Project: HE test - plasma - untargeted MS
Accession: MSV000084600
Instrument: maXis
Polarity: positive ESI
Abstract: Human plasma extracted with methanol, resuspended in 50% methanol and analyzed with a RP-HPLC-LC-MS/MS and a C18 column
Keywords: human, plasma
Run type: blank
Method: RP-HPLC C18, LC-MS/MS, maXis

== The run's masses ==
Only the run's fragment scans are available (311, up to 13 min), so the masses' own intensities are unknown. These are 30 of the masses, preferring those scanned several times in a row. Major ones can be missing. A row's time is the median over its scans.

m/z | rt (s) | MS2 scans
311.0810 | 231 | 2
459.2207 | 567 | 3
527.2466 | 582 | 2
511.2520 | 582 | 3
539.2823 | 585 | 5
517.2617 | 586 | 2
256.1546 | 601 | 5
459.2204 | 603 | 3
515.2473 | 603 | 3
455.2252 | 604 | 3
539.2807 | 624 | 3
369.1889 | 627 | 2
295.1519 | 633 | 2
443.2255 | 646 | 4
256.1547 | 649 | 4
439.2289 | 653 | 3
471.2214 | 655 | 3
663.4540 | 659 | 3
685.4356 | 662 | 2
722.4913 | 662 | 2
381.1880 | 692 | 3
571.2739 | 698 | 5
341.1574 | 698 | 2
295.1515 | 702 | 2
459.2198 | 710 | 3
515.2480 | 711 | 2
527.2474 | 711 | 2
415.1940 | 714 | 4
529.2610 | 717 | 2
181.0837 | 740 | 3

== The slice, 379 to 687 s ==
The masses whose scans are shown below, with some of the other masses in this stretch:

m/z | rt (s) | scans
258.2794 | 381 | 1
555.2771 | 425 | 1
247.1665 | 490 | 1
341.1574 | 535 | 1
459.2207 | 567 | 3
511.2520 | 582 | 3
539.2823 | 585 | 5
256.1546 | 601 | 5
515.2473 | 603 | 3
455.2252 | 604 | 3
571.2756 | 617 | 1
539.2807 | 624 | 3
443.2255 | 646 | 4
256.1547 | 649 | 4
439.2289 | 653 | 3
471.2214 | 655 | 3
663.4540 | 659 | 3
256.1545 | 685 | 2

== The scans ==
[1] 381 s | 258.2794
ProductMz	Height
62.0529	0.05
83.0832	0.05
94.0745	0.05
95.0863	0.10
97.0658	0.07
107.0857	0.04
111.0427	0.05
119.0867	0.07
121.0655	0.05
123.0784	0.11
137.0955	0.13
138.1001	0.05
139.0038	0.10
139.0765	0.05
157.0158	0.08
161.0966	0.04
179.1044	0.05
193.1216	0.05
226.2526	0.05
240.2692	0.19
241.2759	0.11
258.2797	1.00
Assigned product ions: 240.2692 C16H34N+, 226.2526 C15H32N+, 95.0863 C7H11+. Tentative composition C16H36NO+.

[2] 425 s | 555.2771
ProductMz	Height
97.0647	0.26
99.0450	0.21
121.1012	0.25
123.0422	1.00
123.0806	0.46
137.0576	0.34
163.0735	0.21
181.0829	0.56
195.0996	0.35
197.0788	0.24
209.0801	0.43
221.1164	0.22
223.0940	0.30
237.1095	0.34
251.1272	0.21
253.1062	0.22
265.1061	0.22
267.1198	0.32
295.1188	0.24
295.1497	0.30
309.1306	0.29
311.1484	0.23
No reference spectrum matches. Formula: undetermined. Small ions: 97.0647 C6H9O+.

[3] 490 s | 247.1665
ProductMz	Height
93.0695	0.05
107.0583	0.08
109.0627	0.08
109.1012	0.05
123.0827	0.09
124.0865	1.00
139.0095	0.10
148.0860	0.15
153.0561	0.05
Tentative composition C12H19N6+. (p = 0.74)

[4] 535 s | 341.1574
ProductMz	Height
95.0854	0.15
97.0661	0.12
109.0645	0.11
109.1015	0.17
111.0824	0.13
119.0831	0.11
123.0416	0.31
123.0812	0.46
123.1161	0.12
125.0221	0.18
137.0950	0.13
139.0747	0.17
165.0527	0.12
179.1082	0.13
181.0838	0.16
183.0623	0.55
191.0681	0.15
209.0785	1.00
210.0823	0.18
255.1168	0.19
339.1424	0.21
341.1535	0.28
Tentative composition C15H26NaO7+. The call may need more than this one scan. (p = 0.59)

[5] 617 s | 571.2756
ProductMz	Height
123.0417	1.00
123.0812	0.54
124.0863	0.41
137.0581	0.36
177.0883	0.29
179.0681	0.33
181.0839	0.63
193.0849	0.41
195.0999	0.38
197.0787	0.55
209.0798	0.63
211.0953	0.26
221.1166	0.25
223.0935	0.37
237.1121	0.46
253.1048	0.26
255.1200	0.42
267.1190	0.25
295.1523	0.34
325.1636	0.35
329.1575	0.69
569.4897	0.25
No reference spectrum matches. Formula: undetermined.

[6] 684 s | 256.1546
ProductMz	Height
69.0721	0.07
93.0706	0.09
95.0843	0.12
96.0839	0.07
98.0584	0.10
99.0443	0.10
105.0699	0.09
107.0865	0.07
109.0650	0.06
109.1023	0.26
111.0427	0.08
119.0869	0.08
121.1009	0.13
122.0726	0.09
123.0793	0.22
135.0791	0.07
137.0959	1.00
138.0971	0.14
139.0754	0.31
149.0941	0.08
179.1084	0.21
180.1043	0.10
Tentative composition C13H22NO4+. The call may need more than this one scan. (p = 0.54)

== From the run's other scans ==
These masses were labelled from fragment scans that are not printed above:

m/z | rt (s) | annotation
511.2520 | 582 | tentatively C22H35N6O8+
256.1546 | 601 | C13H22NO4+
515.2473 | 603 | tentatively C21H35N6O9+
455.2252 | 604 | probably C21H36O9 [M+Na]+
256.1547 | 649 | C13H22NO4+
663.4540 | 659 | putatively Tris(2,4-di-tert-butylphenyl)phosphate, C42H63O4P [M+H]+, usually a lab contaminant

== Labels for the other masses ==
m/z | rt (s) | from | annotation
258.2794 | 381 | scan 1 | tentatively C16H36NO+
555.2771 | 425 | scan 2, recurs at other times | unknown (perhaps background, or a peak's tail)
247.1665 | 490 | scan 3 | tentatively C12H19N6+
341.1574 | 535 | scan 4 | tentatively C15H26NaO7+
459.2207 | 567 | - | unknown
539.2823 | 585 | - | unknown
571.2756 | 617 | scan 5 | unknown
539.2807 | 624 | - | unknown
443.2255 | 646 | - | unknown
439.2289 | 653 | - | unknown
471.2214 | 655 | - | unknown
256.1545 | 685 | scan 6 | tentatively C13H22NO4+